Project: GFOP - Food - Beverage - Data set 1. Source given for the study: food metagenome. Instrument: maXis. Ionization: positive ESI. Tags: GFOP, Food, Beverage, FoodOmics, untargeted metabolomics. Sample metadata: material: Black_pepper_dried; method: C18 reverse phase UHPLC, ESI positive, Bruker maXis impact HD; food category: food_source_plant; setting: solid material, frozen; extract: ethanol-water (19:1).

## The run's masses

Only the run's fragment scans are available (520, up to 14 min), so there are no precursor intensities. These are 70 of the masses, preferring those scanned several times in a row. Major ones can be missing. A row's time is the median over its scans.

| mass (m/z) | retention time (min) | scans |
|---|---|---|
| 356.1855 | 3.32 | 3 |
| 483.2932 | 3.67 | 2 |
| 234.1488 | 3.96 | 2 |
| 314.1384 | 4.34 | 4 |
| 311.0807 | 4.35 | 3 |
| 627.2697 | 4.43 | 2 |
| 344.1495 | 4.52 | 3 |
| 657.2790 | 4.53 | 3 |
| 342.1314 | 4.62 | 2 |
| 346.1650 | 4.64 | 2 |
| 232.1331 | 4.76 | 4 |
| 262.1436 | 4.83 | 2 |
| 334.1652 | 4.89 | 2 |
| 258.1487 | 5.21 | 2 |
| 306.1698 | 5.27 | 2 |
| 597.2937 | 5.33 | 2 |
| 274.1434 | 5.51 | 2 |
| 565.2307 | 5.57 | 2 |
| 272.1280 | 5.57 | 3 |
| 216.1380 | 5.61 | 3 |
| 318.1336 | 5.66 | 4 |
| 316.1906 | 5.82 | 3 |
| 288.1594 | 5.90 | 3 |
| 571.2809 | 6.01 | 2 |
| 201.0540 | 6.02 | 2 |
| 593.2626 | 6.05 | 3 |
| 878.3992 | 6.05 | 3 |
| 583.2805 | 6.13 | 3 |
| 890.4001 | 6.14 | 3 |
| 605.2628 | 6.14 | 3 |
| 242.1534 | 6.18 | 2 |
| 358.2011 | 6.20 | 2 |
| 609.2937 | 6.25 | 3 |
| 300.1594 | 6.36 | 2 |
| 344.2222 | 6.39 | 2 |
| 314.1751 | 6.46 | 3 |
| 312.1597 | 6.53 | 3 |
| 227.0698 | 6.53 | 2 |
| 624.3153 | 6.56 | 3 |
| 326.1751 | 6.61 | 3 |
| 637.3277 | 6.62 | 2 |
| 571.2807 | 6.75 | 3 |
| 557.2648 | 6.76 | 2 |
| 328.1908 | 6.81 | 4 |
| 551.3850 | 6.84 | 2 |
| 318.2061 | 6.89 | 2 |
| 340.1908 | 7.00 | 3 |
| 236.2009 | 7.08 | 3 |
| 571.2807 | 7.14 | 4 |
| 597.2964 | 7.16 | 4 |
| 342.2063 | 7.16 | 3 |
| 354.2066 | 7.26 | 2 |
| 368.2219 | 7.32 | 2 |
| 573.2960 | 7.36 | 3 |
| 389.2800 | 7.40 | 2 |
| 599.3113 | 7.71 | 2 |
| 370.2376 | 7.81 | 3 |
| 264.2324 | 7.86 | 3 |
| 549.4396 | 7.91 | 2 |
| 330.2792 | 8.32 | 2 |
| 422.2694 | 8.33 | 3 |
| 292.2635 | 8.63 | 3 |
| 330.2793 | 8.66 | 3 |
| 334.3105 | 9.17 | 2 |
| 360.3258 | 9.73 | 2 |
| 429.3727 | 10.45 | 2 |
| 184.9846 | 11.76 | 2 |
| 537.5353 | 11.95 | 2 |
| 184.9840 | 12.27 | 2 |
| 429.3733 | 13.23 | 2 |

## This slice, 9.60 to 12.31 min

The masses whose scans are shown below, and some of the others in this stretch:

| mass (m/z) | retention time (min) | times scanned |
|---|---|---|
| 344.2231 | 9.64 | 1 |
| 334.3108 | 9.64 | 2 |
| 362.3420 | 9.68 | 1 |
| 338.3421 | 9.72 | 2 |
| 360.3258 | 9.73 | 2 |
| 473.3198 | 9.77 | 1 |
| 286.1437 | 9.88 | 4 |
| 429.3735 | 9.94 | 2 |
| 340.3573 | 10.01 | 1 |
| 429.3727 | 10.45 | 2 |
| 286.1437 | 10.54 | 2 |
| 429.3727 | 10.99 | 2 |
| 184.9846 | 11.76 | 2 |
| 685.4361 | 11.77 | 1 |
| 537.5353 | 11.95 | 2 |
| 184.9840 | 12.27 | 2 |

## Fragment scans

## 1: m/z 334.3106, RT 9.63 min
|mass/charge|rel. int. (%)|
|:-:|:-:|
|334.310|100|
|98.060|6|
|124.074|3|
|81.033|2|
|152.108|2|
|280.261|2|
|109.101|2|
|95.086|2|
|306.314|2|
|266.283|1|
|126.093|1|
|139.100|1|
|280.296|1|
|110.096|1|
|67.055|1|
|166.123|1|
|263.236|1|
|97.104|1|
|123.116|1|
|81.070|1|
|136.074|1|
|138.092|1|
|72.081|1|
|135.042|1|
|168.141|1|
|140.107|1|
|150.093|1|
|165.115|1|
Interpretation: Ion formula C22H40NO+; adduct and structure open. Estimated probability 0.99.
Annotated peaks:
m/z 334.310 precursor
m/z 306.314 C21H40N+
m/z 266.283 C18H36N+
m/z 263.236 C18H31O+
m/z 166.123 C10H16NO+
m/z 165.115 C10H15NO+•
m/z 140.107 C8H14NO+
m/z 123.116 C9H15+
m/z 110.096 C7H12N+
m/z 109.101 C8H13+
m/z 98.060 C5H8NO+
m/z 95.086 C7H11+
m/z 81.070 C6H9+
m/z 81.033 C5H5O+
m/z 72.081 C4H10N+
m/z 67.055 C5H7+

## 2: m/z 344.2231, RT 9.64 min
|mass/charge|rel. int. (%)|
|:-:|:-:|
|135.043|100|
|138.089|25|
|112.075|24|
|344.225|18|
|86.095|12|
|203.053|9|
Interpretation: Ion formula C21H30NO3+; adduct and structure open. Estimated probability 0.93. Class: Benzodioxoles.
Annotated peaks:
m/z 344.225 precursor
m/z 112.075 C6H10NO+

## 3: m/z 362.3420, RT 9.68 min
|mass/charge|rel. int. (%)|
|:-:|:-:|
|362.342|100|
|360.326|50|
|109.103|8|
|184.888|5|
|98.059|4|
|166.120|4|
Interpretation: Tentative composition C24H44NO+.

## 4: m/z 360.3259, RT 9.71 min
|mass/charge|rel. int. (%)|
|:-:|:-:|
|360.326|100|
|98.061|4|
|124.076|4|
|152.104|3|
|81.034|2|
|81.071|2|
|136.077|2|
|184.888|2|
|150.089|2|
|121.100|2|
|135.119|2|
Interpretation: Tentative composition C24H42NO+. This ion alone may not settle the call.

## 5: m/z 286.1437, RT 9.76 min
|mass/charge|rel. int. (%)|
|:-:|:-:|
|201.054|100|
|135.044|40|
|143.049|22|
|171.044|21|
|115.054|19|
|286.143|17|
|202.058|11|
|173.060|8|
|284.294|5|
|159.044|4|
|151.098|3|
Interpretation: Putatively Piperine (C17H19NO3, [M+H]+): c12cc(C=CC=CC(=O)N3CCCCC3)ccc1OCO2. Belongs to Alkaloids and derivatives.
Annotated peaks:
m/z 286.143 precursor
m/z 201.054 C12H9O3+ (piece *C(=O)C=CC=Cc1ccc2c(c1)OCO2)
m/z 173.060 C11H9O2+ (piece *C=CC=Cc1ccc2c(c1)OCO2)
m/z 171.044 C11H7O2+
m/z 159.044 C10H7O2+
m/z 143.049 C10H7O+
m/z 115.054 C9H7+

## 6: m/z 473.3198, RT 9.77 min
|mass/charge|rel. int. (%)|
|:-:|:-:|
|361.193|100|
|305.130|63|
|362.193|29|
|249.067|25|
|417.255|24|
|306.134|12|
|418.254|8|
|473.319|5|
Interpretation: Ion C29H46O3P+, likely [M+H]+ of C29H45O3P; structure open. Estimated probability 0.94. Class: Benzene and substituted derivatives.
Annotated peaks:
m/z 473.319 precursor
m/z 417.255 C25H38O3P+
m/z 361.193 C21H30O3P+
m/z 305.130 C17H22O3P+
m/z 249.067 C13H14O3P+
Chance of each structure for C29H45O3P [M+H]+:
CC(C)(C)c1ccc(OP(C)(=O)Oc2ccc(C(C)(C)C)cc2C(C)(C)C)c(C(C)(C)C)c1, p=25%
bis(2,4-ditert-butylphenyl) methyl phosphite, COP(Oc1ccc(C(C)(C)C)cc1C(C)(C)C)Oc1ccc(C(C)(C)C)cc1C(C)(C)C, p=14%
Cc1cc(C(C)(C)C)c(OP(O)Oc2ccc(C(C)(C)C)cc2C(C)(C)C)c(C(C)(C)C)c1, p=11%
something else, p=50%

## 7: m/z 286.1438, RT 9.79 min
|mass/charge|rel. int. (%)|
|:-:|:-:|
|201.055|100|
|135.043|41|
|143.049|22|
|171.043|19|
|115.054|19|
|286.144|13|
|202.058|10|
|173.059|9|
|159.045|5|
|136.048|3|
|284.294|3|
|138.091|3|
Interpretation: Neutral formula C17H19NO3 ([M+H]+); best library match Piperine, SMILES O=C(C=CC=Cc1ccc2c(c1)OCO2)N1CCCCC1. Compound class: Alkaloids and derivatives.
Annotated peaks:
m/z 286.144 precursor
m/z 201.055 C12H9O3+ (piece *C(=O)C=CC=Cc1ccc2c(c1)OCO2)
m/z 173.059 C11H9O2+ (piece *C=CC=Cc1ccc2c(c1)OCO2)
m/z 171.043 C11H7O2+
m/z 143.049 C10H7O+
m/z 115.054 C9H7+

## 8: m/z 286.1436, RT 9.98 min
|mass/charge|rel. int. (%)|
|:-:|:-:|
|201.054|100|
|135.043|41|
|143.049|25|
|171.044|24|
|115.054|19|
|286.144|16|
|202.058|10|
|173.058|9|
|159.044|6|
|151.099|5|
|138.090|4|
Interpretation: Neutral formula C17H19NO3 ([M+H]+); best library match Piperine, SMILES O=C(C=CC=Cc1ccc2c(c1)OCO2)N1CCCCC1. Compound class: Alkaloids and derivatives.
Annotated peaks:
m/z 286.144 precursor
m/z 201.054 C12H9O3+ (piece *C(=O)C=CC=Cc1ccc2c(c1)OCO2)
m/z 171.044 C11H7O2+
m/z 159.044 C10H7O2+
m/z 143.049 C10H7O+
m/z 115.054 C9H7+

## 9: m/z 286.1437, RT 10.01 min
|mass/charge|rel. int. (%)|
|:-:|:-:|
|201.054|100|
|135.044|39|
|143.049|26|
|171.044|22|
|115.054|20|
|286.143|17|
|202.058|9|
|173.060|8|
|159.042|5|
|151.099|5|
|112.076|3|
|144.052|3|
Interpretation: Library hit: Piperine; C17H19NO3; [M+H]+; O=C(C=CC=Cc1ccc2c(c1)OCO2)N1CCCCC1. Compound class: Alkaloids and derivatives.
Annotated peaks:
m/z 286.143 precursor
m/z 201.054 C12H9O3+ (piece *C(=O)C=CC=Cc1ccc2c(c1)OCO2)
m/z 173.060 C11H9O2+ (piece *C=CC=Cc1ccc2c(c1)OCO2)
m/z 171.044 C11H7O2+
m/z 143.049 C10H7O+
m/z 115.054 C9H7+
m/z 112.076 C6H10NO+ (piece *C(=O)N1CCCCC1)

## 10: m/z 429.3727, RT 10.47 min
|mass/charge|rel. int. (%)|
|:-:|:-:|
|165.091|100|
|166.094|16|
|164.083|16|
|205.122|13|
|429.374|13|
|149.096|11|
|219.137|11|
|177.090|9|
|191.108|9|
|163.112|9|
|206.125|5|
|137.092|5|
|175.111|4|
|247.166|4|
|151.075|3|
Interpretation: Ion formula C29H49O2+; adduct and structure open. Estimated probability 0.96. Class: Prenol lipids.
Annotated peaks:
m/z 429.374 precursor
m/z 219.137 C14H19O2+
m/z 205.122 C13H17O2+
m/z 177.090 C11H13O2+
m/z 165.091 C10H13O2+
m/z 164.083 C10H12O2+•
m/z 163.112 C11H15O+
m/z 149.096 C10H13O+

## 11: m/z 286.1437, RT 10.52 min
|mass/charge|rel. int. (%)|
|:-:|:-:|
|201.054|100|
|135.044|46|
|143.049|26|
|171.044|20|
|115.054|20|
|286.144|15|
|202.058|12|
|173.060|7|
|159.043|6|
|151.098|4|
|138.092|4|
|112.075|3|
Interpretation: Level 2: Piperine | C17H19NO3 | [M+H]+ | O=C(C=CC=Cc1ccc2c(c1)OCO2)N1CCCCC1. Compound class: Alkaloids and derivatives.
Annotated peaks:
m/z 286.144 precursor
m/z 201.054 C12H9O3+ (piece *C(=O)C=CC=Cc1ccc2c(c1)OCO2)
m/z 173.060 C11H9O2+ (piece *C=CC=Cc1ccc2c(c1)OCO2)
m/z 171.044 C11H7O2+
m/z 159.043 C10H7O2+
m/z 143.049 C10H7O+
m/z 115.054 C9H7+
m/z 112.075 C6H10NO+ (piece *C(=O)N1CCCCC1)

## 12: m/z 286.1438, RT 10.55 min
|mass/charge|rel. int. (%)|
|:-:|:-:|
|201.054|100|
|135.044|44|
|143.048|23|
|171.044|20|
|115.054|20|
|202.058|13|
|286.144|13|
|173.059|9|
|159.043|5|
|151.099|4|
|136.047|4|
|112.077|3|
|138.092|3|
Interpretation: Putatively Piperine (C17H19NO3, [M+H]+): c1(C=CC=CC(=O)N2CCCCC2)ccc2c(c1)OCO2. Class: Alkaloids and derivatives.
Annotated peaks:
m/z 286.144 precursor
m/z 201.054 C12H9O3+ (piece *C(=O)C=CC=Cc1ccc2c(c1)OCO2)
m/z 173.059 C11H9O2+ (piece *C=CC=Cc1ccc2c(c1)OCO2)
m/z 171.044 C11H7O2+
m/z 159.043 C10H7O2+
m/z 143.048 C10H7O+
m/z 115.054 C9H7+

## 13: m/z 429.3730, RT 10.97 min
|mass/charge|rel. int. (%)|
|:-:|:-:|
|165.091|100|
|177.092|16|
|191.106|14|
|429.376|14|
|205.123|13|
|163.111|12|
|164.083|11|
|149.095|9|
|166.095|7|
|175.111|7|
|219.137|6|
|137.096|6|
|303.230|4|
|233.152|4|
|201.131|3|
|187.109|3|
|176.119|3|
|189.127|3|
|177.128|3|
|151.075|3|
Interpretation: Ion formula C29H49O2+; adduct and structure open. Estimated probability 0.98. Class: Prenol lipids.
Annotated peaks:
m/z 429.376 precursor
m/z 219.137 C14H19O2+
m/z 191.106 C12H15O2+
m/z 175.111 C12H15O+
m/z 165.091 C10H13O2+
m/z 164.083 C10H12O2+•
m/z 163.111 C11H15O+
m/z 149.095 C10H13O+
m/z 137.096 C9H13O+
Chance of each structure for C29H48O2 [M+H]+:
Cc1c(C)c2c(c(C)c1O)CCC(C)(C=CCC(C)CCCC(C)CCCC(C)C)O2, p=26%
something else, p=74%

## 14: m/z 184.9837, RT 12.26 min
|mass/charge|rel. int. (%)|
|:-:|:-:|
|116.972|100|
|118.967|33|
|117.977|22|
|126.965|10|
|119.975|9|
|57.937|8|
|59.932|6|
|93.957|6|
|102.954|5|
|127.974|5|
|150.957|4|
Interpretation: Likely inorganic or metal-containing ion. Estimated probability 0.80.

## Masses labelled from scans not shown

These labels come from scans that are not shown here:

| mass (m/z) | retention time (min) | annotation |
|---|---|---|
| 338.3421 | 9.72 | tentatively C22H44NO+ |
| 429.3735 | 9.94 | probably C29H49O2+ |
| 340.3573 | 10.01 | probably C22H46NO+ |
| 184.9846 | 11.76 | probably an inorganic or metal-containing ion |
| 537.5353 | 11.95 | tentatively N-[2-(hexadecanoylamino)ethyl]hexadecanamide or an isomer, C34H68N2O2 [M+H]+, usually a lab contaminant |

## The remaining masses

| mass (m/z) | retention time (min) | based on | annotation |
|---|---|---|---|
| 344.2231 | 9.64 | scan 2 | C21H30NO3+ |
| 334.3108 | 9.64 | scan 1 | C22H40NO+ |
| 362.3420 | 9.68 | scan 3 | tentatively C24H44NO+ |
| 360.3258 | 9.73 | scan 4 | tentatively C24H42NO+ |
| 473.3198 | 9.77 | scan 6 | probably C29H45O3P [M+H]+ |
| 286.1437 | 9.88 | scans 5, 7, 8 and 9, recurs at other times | putatively Piperine, C17H19NO3 [M+H]+ (perhaps background, or a peak's tail) |
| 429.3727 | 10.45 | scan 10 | C29H49O2+ |
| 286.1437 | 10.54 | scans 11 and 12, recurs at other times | putatively Piperine, C17H19NO3 [M+H]+ (perhaps background, or a peak's tail) |
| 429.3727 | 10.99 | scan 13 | C29H49O2+ |
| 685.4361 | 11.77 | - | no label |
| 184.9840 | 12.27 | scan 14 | probably an inorganic or metal-containing ion |